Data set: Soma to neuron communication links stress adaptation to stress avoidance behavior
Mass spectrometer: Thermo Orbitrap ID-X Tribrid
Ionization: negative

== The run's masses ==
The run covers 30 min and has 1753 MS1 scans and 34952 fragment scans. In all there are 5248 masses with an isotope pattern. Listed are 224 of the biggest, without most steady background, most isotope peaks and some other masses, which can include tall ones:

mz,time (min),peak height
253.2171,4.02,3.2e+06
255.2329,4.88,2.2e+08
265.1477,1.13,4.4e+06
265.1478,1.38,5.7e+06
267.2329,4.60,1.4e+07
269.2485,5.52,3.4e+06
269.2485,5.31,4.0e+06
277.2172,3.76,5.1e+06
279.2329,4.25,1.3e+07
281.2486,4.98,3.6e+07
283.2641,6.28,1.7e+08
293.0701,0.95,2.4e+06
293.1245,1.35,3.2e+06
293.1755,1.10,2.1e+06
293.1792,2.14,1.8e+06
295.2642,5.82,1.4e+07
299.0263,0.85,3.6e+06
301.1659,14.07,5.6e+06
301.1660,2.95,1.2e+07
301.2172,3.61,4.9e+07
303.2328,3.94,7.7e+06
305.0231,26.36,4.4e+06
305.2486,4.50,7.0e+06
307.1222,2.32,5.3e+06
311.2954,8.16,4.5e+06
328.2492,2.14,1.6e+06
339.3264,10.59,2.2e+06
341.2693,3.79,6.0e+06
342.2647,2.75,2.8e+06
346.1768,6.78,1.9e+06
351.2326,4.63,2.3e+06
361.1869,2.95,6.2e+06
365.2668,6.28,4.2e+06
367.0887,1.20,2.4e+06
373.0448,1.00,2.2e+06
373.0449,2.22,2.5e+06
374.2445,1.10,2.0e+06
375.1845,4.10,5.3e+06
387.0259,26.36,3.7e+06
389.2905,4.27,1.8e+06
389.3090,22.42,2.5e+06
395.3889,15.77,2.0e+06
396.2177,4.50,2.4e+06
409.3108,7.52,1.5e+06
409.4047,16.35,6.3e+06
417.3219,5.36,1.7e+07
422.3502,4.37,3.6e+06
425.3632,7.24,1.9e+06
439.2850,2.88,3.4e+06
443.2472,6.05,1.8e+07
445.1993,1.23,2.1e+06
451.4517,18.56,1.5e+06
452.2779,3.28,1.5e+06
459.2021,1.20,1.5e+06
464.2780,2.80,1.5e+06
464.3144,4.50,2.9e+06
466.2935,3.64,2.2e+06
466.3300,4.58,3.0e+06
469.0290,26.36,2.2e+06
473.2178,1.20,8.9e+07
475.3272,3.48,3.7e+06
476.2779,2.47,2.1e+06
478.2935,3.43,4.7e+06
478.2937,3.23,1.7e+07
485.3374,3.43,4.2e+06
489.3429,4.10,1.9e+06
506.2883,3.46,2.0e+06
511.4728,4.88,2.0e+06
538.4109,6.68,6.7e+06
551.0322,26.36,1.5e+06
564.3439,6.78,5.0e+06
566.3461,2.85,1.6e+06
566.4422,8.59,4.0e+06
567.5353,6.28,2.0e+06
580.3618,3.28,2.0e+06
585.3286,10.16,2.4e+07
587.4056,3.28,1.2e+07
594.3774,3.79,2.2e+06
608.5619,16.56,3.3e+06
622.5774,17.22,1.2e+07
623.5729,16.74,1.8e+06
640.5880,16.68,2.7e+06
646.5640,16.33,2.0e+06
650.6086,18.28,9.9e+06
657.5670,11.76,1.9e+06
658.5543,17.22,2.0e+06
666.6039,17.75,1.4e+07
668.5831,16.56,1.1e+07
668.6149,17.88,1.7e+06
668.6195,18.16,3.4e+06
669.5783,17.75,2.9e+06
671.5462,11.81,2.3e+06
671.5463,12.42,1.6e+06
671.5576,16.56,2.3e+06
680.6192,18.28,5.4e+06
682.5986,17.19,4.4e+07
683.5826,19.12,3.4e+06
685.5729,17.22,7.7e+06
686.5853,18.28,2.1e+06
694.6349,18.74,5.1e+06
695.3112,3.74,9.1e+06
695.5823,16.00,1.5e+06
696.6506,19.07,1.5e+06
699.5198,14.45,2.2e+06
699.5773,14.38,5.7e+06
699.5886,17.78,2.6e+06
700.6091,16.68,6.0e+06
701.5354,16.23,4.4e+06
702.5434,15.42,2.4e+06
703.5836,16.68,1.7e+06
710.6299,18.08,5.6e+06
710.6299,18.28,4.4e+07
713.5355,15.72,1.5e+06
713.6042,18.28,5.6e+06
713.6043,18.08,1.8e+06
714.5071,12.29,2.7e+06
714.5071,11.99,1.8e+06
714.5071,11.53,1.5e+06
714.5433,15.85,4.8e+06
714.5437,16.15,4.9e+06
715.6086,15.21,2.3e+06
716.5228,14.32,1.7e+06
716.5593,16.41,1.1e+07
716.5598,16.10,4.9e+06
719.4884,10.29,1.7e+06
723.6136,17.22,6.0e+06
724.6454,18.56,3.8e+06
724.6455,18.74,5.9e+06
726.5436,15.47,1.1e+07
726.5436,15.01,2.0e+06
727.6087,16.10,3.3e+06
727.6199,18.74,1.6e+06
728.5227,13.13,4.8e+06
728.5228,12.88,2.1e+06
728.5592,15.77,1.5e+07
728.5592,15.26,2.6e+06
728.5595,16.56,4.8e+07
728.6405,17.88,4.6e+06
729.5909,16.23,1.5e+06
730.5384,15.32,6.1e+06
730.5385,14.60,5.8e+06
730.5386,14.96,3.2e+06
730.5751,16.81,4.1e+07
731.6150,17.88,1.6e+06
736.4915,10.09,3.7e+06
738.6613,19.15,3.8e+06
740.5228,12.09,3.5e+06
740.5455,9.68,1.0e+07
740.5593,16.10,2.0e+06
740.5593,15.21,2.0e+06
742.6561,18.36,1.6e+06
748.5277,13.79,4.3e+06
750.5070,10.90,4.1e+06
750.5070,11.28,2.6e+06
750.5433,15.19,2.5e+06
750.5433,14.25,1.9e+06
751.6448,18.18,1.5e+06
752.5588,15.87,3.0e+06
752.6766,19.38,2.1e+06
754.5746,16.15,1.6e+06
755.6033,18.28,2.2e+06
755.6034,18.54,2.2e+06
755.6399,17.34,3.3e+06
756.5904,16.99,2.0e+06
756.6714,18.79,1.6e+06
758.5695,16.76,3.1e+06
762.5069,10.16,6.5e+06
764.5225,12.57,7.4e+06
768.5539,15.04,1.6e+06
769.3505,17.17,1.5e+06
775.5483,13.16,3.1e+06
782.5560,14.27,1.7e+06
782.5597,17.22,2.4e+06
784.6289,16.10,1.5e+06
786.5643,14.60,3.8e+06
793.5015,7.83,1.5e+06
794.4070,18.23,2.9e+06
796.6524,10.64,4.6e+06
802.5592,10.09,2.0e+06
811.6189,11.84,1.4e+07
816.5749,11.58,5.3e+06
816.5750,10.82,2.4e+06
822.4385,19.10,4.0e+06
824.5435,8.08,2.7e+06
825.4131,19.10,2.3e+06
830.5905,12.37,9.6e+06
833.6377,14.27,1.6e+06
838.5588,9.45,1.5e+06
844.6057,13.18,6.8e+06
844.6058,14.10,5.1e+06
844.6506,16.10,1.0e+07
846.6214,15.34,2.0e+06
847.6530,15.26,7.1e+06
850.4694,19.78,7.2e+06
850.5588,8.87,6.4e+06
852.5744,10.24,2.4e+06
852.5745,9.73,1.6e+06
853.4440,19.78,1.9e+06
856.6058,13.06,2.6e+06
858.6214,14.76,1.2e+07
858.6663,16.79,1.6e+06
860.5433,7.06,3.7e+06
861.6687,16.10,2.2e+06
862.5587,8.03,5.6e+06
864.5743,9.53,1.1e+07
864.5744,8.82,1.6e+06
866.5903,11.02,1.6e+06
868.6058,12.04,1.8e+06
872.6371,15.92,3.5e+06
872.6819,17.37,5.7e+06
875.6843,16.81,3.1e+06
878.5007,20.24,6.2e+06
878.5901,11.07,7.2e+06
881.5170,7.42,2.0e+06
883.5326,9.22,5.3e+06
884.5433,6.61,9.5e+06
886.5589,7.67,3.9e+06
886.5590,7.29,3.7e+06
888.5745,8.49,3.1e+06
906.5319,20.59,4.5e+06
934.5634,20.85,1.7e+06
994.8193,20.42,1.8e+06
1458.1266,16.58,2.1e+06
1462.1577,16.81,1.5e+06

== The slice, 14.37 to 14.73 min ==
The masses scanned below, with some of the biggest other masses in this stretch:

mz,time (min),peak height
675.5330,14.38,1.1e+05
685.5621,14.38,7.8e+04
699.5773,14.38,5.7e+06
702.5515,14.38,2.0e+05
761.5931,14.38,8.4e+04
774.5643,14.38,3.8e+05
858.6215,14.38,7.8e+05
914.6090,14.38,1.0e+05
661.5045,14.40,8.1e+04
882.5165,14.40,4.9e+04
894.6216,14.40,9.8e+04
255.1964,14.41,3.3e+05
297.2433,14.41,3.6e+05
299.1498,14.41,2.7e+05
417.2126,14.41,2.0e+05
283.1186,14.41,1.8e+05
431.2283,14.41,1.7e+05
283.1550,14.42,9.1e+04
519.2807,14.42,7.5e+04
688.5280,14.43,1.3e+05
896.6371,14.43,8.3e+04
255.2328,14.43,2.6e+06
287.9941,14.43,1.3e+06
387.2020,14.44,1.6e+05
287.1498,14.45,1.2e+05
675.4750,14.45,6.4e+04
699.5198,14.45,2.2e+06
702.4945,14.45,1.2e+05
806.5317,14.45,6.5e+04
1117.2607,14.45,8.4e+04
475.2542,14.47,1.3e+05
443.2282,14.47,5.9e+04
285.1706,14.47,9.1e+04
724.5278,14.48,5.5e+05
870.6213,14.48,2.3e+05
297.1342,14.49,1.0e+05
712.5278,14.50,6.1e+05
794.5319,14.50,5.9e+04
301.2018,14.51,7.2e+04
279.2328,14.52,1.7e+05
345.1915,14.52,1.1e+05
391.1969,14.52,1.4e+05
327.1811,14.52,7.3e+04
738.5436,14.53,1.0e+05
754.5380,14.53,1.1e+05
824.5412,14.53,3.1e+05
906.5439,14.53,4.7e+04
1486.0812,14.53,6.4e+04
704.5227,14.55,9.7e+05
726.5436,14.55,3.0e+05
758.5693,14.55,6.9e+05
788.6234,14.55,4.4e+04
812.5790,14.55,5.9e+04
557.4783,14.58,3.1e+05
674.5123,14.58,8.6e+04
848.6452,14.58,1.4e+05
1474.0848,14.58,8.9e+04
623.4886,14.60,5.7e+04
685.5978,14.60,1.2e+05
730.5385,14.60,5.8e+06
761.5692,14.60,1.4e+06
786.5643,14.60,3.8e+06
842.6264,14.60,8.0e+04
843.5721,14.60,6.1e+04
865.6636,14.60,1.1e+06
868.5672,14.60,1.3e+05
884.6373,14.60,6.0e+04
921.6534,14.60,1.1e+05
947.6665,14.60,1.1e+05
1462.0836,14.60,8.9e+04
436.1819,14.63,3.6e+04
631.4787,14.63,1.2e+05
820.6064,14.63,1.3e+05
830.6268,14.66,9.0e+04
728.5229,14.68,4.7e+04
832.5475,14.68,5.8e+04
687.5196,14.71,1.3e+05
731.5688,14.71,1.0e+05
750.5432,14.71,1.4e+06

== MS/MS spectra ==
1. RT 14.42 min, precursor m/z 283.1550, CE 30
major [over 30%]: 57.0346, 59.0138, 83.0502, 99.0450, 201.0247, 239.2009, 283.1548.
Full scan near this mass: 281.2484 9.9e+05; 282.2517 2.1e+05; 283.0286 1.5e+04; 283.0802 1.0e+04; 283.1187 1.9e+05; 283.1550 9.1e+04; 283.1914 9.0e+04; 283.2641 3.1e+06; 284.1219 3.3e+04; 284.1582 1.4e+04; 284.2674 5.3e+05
Ion formula probably C15H23O5-. (p = 0.54) The spectrum may be mixed.
Annotated peaks: 57.0346 C3H5O- | 59.0138 C2H3O2- | 83.0502 C5H7O- | 99.0450 C5H7O2- | 283.1548 C15H23O5- precursor

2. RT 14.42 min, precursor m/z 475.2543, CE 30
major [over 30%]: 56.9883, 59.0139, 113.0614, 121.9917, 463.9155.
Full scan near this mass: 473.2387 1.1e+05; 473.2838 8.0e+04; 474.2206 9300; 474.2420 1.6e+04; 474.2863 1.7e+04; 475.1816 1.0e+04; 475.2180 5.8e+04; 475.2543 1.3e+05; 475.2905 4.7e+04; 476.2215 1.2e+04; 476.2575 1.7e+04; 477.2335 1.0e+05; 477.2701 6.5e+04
The ion is C23H39O10-. A better scan would help confirm this. (p = 0.92).
Annotated peaks: 59.0139 C2H3O2- | 113.0614 C6H9O2-

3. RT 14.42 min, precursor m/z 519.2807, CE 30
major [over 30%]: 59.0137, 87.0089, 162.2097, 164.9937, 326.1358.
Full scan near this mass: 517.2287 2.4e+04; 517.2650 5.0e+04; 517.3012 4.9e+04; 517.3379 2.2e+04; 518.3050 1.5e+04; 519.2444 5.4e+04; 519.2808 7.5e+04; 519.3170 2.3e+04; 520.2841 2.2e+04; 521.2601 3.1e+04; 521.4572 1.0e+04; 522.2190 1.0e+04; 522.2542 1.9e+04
Ion formula probably C25H43O11-. A better scan would help confirm this. (p = 0.83) The spectrum may be mixed.
Annotated peaks: 59.0137 C2H3O2- | 87.0089 C3H3O3-

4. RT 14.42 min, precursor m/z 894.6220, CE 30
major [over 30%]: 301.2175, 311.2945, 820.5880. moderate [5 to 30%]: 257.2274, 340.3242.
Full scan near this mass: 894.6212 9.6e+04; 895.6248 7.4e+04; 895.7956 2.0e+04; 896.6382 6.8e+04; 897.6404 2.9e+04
The fragments point to phosphatidylcholine: PC 20:0_20:5, C48H86NO8P, [M+CH3COO]-.
Annotated peaks: 257.2274 C19H29- | 301.2175 C20H29O2- | 311.2945 C20H39O2- | 820.5880 C47H83NO8P-

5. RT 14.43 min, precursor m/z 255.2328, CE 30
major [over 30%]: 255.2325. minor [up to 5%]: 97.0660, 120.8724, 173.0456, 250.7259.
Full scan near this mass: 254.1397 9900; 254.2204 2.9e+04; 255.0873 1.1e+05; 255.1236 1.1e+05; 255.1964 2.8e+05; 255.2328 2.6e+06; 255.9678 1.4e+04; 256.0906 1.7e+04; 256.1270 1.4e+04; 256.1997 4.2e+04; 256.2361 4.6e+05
Ion formula probably C16H31O2-. May be an in-source fragment.

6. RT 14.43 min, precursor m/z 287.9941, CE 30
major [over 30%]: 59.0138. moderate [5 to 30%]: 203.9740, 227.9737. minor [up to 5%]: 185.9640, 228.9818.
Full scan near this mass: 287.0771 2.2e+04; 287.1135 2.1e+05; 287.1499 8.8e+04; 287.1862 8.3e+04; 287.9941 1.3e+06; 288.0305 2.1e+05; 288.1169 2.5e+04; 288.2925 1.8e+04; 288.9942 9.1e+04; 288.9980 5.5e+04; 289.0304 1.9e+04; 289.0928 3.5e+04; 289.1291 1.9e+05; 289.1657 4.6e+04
Losses from the precursor: C2H4O2 to 227.9737. Formula candidates: C6H11NO8PS- 0.09.

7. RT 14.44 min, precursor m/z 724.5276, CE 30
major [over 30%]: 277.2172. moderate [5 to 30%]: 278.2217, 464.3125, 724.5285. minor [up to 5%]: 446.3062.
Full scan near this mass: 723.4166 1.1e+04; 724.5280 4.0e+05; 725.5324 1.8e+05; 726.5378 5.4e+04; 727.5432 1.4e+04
Lipid PE O-36:4 (C41H76NO7P, [M-H]-); chains and positions are not fixed. (p = 0.90).
Annotated peaks: 277.2172 C18H29O2- | 724.5285 C41H75NO7P- precursor

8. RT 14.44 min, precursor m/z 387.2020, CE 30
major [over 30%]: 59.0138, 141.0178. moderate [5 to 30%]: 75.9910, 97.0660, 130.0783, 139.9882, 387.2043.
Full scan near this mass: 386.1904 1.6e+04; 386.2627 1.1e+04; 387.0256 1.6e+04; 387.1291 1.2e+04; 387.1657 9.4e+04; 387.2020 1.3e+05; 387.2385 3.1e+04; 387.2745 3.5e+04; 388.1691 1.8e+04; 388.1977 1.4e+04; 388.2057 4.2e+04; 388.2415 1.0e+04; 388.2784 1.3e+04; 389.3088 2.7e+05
The ion is C19H31O8-. A better scan would help confirm this. (p = 0.97) The spectrum may be mixed.
Annotated peaks: 59.0138 C2H3O2- | 97.0660 C6H9O- | 130.0783 C10H10-• | 387.2043 C19H31O8- precursor

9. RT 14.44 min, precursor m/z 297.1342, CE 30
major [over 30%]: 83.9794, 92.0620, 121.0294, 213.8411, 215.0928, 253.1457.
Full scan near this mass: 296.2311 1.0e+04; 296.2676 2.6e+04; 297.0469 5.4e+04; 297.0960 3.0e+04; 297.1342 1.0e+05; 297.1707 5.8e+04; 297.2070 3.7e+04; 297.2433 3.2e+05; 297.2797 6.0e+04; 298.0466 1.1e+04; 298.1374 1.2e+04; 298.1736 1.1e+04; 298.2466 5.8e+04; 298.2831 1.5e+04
Ion formula probably C15H21O6-. A better scan would help confirm this. The spectrum may be mixed.

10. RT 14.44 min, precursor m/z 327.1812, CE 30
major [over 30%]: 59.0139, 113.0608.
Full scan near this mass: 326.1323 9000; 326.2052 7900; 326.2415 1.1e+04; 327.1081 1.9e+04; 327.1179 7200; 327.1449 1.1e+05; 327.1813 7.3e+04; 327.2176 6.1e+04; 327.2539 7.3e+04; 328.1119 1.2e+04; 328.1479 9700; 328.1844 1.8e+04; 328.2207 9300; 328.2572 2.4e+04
Ion formula probably C17H27O6-. (p = 0.75) The spectrum may be mixed.
Annotated peaks: 59.0139 C2H3O2- | 113.0608 C6H9O2-

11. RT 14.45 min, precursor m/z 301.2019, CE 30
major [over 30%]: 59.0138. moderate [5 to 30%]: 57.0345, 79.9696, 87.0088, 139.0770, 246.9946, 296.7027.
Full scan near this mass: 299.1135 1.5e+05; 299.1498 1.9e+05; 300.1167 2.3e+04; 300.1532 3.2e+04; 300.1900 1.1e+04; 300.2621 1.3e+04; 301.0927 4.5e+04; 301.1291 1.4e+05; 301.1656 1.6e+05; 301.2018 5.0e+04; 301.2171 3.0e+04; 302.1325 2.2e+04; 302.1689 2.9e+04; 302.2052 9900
Ion formula probably C16H29O5-. (p = 0.60) The spectrum may be mixed.
Annotated peaks: 57.0345 C3H5O- | 59.0138 C2H3O2- | 87.0088 C3H3O3- | 139.0770 C8H11O2-

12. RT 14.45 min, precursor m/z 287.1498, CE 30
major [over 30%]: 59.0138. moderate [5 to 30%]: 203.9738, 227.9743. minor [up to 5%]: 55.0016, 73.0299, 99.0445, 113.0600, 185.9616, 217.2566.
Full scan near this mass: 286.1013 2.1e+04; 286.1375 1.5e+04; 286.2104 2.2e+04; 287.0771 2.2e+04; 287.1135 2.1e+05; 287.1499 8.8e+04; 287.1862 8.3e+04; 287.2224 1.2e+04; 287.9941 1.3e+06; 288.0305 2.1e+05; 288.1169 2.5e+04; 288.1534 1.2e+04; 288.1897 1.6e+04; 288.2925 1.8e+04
Ion formula probably C14H23O6-. (p = 0.57) The spectrum may be mixed.
Annotated peaks: 59.0138 C2H3O2- | 113.0600 C6H9O2-

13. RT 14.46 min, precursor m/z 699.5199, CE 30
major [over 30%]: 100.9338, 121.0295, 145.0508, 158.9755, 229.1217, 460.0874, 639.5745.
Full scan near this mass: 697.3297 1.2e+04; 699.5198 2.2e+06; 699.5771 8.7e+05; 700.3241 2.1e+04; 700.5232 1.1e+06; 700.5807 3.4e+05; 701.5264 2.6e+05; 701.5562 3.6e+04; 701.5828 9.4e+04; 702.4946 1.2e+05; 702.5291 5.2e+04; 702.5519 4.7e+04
Ion formula probably C43H71O7-. A better scan would help confirm this. Much of the strong signal is not assigned to this ion.

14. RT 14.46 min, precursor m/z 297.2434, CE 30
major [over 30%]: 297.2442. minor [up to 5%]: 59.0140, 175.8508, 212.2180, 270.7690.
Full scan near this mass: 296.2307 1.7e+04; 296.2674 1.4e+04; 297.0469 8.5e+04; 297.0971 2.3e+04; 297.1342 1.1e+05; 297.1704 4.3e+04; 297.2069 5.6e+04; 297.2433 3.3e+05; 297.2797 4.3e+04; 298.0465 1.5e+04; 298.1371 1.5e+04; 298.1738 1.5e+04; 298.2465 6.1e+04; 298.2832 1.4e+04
Ion formula probably C18H33O3-. The spectrum may be mixed.

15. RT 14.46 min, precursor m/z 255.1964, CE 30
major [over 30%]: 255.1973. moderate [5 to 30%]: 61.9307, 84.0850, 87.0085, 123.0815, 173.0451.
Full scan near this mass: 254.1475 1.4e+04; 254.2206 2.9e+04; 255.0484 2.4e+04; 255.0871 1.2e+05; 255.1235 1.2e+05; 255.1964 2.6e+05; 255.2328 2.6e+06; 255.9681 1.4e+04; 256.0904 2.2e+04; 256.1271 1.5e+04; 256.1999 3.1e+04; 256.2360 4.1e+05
Ion formula probably C15H27O3-. The spectrum may be mixed.

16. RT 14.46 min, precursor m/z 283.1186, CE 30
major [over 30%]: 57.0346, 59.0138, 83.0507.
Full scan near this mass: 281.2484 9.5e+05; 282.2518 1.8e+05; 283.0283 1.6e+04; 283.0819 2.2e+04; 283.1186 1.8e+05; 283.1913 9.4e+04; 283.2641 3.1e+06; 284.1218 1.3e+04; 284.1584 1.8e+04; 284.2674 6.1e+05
Ion formula probably C14H19O6-. A better scan would help confirm this. (p = 0.90) The spectrum may be mixed.
Annotated peaks: 57.0346 C3H5O- | 59.0138 C2H3O2- | 83.0507 C5H7O-

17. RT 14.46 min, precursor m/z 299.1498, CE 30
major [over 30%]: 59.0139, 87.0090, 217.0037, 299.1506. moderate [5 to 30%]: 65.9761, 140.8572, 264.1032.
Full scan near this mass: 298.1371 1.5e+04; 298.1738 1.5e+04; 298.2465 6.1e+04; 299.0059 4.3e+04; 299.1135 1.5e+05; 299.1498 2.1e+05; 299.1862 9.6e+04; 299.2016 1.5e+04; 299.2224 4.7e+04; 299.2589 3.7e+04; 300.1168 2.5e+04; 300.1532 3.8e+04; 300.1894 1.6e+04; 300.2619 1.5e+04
Ion formula probably C15H23O6-. A better scan would help confirm this. The spectrum may be mixed.

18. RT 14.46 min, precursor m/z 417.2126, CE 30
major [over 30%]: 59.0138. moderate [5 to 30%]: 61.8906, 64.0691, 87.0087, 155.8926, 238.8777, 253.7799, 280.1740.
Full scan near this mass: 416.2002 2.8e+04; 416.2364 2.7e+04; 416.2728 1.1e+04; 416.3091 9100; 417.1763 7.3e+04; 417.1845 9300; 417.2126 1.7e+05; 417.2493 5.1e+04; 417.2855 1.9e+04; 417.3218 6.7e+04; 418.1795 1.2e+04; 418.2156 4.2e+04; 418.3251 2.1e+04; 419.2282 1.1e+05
The ion is C20H33O9-. A better scan would help confirm this. (p = 0.95) The spectrum may be mixed.
Annotated peaks: 59.0138 C2H3O2- | 87.0087 C3H3O3-

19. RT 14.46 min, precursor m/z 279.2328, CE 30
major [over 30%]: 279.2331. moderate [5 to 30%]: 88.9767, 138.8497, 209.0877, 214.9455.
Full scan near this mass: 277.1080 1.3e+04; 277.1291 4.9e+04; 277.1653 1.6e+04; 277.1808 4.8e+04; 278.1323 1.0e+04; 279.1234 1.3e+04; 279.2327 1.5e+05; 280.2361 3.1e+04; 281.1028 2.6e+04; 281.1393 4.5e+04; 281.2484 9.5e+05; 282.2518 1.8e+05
Ion formula probably C18H31O2-. A better scan would help confirm this.

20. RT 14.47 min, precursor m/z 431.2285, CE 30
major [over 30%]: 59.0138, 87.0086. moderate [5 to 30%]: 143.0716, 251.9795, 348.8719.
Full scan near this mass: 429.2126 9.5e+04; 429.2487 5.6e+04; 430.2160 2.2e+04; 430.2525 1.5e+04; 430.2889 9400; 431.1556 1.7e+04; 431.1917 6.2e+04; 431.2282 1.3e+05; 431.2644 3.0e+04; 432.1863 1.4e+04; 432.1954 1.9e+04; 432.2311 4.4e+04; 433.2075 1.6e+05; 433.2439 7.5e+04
The ion is C21H35O9-. A better scan would help confirm this. (p = 0.93).
Annotated peaks: 59.0138 C2H3O2- | 87.0086 C3H3O3- | 143.0716 C7H11O3-

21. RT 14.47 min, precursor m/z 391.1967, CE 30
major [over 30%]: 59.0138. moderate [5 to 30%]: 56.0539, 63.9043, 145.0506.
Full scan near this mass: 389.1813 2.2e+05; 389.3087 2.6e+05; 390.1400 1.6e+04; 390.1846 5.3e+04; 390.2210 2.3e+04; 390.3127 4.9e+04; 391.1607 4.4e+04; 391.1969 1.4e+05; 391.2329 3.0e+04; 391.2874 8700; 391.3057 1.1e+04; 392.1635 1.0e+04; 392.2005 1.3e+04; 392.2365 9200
The ion is C18H31O9-. A better scan would help confirm this. (p = 0.96).
Annotated peaks: 59.0138 C2H3O2- | 145.0506 C6H9O4-

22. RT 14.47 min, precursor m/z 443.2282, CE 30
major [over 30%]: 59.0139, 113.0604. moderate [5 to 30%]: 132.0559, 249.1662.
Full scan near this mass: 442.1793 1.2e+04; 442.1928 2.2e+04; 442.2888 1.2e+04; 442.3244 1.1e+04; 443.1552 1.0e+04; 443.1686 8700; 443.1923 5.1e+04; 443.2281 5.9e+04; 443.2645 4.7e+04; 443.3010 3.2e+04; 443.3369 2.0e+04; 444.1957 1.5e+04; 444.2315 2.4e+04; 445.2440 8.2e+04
The ion is C22H35O9-. Another ion of the same compound would help confirm this. (p = 0.92).
Annotated peaks: 59.0139 C2H3O2- | 113.0604 C6H9O2-

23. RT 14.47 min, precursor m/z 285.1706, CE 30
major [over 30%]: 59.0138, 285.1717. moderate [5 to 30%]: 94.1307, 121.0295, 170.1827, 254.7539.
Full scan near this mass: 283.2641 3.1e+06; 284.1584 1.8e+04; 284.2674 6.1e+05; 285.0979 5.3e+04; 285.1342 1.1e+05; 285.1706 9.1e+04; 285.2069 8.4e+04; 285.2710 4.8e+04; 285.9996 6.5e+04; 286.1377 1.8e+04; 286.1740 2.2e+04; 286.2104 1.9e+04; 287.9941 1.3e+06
Ion formula probably C15H25O5-. (p = 0.70) The spectrum may be mixed.
Annotated peaks: 59.0138 C2H3O2- | 121.0295 C7H5O2- | 285.1717 C15H25O5- precursor

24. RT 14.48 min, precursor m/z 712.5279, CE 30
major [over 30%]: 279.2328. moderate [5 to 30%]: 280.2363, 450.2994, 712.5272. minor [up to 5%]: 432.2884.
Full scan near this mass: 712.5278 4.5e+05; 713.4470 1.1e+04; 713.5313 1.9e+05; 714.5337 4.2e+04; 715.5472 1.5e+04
Likely formula C40H76NO7P ([M-H]-, ion C40H75NO7P-). (p = 0.99). Class: Glycerophospholipids.
Annotated peaks: 279.2328 C18H31O2- | 432.2884 C22H43NO5P- | 450.2994 C22H45NO6P- | 712.5272 C40H75NO7P- precursor

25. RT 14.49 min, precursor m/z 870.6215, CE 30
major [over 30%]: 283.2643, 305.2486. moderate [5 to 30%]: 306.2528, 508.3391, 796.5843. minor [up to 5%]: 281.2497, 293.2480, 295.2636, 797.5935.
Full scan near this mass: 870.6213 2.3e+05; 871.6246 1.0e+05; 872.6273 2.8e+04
[M+CH3COO]- of PC 18:0_20:3, C46H86NO8P (rule-based lipid annotation). Chain lengths come from the fragments; sn-positions and double-bond positions are open.
Annotated peaks: 283.2643 C18H35O2- | 293.2480 C19H33O2- | 305.2486 C20H33O2- | 796.5843 C45H83NO8P-

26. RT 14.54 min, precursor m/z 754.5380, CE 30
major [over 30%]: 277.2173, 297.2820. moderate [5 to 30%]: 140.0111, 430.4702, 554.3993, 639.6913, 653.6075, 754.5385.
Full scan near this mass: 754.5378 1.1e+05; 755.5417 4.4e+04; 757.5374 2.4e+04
Likely formula C42H78NO8P ([M-H]-, ion C42H77NO8P-). (p = 0.98). Class: Glycerophospholipids.
Annotated peaks: 140.0111 C2H7NO4P- | 277.2173 C18H29O2- | 554.3993 C31H57NO5P- | 754.5385 C42H77NO8P- precursor

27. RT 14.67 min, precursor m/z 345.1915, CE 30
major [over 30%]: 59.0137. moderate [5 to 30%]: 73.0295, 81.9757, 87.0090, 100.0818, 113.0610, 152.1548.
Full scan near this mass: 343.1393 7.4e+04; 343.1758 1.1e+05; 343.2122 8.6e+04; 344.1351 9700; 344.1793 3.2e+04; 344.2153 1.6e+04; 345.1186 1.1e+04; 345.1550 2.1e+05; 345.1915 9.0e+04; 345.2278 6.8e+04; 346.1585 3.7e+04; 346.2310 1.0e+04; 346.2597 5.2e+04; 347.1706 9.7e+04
The ion is C17H29O7-. (p = 0.98).
Annotated peaks: 59.0137 C2H3O2- | 73.0295 C3H5O2- | 87.0090 C3H3O3- | 113.0610 C6H9O2-

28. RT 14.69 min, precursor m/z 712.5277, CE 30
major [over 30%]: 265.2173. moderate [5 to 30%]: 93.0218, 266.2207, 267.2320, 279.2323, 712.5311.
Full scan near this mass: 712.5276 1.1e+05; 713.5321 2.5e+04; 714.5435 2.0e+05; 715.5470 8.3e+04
Likely formula C40H76NO7P ([M-H]-, ion C40H75NO7P-). (p = 0.94).
Annotated peaks: 265.2173 C17H29O2- | 267.2320 C17H31O2- | 279.2323 C18H31O2- | 712.5311 C40H75NO7P- precursor

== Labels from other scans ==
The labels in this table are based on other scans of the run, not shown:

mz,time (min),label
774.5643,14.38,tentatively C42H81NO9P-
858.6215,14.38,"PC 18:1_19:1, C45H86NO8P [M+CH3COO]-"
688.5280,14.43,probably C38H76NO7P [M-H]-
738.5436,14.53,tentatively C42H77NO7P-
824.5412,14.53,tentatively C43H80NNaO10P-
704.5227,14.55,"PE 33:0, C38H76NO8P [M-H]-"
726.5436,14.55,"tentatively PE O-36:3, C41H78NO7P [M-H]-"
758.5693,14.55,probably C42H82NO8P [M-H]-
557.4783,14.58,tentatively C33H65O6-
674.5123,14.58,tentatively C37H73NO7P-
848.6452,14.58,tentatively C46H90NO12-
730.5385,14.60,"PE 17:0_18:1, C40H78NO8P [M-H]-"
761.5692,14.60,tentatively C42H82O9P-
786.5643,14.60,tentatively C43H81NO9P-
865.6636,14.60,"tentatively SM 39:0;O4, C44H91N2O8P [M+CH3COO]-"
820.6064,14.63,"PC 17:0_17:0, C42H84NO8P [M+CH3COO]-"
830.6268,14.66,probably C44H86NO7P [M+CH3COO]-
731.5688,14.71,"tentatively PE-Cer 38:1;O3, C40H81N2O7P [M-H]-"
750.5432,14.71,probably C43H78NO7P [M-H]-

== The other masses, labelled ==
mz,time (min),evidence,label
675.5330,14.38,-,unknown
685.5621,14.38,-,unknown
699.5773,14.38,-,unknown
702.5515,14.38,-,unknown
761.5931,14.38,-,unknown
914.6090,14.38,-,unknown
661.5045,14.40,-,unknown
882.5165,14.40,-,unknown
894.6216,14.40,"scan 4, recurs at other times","PC 20:0_20:5, C48H86NO8P [M+CH3COO]- (perhaps background, or a peak's tail)"
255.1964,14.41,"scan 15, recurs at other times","tentatively C15H27O3- (the spectrum may be mixed) (perhaps background, or a peak's tail)"
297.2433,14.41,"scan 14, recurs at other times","tentatively C18H33O3- (the spectrum may be mixed) (perhaps background, or a peak's tail)"
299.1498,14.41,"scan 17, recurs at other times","tentatively C15H23O6- (the spectrum may be mixed) (perhaps background, or a peak's tail)"
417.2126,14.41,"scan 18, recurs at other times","probably C20H33O9- (the spectrum may be mixed) (perhaps background, or a peak's tail)"
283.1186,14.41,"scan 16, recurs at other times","tentatively C14H19O6- (the spectrum may be mixed) (perhaps background, or a peak's tail)"
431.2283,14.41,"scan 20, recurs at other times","probably C21H35O9- (perhaps background, or a peak's tail)"
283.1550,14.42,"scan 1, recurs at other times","tentatively C15H23O5- (the spectrum may be mixed) (perhaps background, or a peak's tail)"
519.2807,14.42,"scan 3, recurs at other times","tentatively C25H43O11- (the spectrum may be mixed) (perhaps background, or a peak's tail)"
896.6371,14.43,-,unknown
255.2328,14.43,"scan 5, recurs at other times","tentatively C16H31O2- (perhaps background, or a peak's tail)"
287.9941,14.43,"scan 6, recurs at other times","unknown (perhaps background, or a peak's tail)"
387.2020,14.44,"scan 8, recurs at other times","probably C19H31O8- (the spectrum may be mixed) (perhaps background, or a peak's tail)"
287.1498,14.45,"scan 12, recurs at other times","tentatively C14H23O6- (the spectrum may be mixed) (perhaps background, or a peak's tail)"
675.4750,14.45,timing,probably [M+Cl]- of the molecule that gives 699.5198 (tentatively C41H68O5)
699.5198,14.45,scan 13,"tentatively C43H71O7- (the spectrum may be mixed), which with 675.4750 and 702.4945 fits [M+CH3COO]- of C41H68O5"
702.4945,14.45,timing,probably [M+NO3]- of the molecule that gives 699.5198 (tentatively C41H68O5)
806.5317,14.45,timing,probably [M-H+CH3COONa]- of the molecule that gives 724.5278 (PE O-36:4)
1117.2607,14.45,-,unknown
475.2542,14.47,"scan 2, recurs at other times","probably C23H39O10- (perhaps background, or a peak's tail)"
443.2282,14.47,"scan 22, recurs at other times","probably C22H35O9- (perhaps background, or a peak's tail)"
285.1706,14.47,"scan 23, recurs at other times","tentatively C15H25O5- (the spectrum may be mixed) (perhaps background, or a peak's tail)"
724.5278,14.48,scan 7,"PE O-36:4, C41H76NO7P [M-H]-"
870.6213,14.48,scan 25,"PC 18:0_20:3, C46H86NO8P [M+CH3COO]-"
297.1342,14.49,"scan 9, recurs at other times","tentatively C15H21O6- (the spectrum may be mixed) (perhaps background, or a peak's tail)"
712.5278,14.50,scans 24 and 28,probably C40H76NO7P [M-H]-
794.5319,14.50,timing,probably [M-H+CH3COONa]- of the molecule that gives 712.5278 (C40H76NO7P)
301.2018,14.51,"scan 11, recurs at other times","tentatively C16H29O5- (the spectrum may be mixed) (perhaps background, or a peak's tail)"
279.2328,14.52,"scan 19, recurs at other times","tentatively C18H31O2- (perhaps background, or a peak's tail)"
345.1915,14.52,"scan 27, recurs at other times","C17H29O7- (perhaps background, or a peak's tail)"
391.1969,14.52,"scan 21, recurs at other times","probably C18H31O9- (perhaps background, or a peak's tail)"
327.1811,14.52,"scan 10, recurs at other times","tentatively C17H27O6- (the spectrum may be mixed) (perhaps background, or a peak's tail)"
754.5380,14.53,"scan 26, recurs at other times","probably C42H78NO8P [M-H]- (perhaps background, or a peak's tail)"
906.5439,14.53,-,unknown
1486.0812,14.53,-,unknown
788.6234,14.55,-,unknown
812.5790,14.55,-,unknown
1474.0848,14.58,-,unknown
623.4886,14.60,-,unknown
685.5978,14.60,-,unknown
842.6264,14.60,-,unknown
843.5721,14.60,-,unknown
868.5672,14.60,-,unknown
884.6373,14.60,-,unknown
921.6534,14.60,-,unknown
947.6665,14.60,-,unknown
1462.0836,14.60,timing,probably [2M-H]- of the molecule that gives 730.5385 (PE 17:0_18:1)
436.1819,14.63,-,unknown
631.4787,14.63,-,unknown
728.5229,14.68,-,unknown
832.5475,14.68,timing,probably [M-H+CH3COONa]- of the molecule that gives 750.5432 (C43H78NO7P)
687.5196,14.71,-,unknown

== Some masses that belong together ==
- At 14.45 min, 3 masses probably come from one molecule, C41H68O5: 699.5198 [M+CH3COO]-, 675.4750 [M+Cl]- and 702.4945 [M+NO3]-.
- At 14.48 min, 2 masses probably come from one molecule, PE O-36:4 (C41H76NO7P): 724.5278 [M-H]- and 806.5317 [M-H+CH3COONa]-.
- At 14.50 min, 2 masses probably come from one molecule, C40H76NO7P: 712.5278 [M-H]- and 794.5319 [M-H+CH3COONa]-.
- At 14.60 min, 2 masses probably come from one molecule, PE 17:0_18:1 (C40H78NO8P): 730.5385 [M-H]- and 1462.0836 [2M-H]-.
- At 14.71 min, 2 masses probably come from one molecule, C43H78NO7P: 750.5432 [M-H]- and 832.5475 [M-H+CH3COONa]-.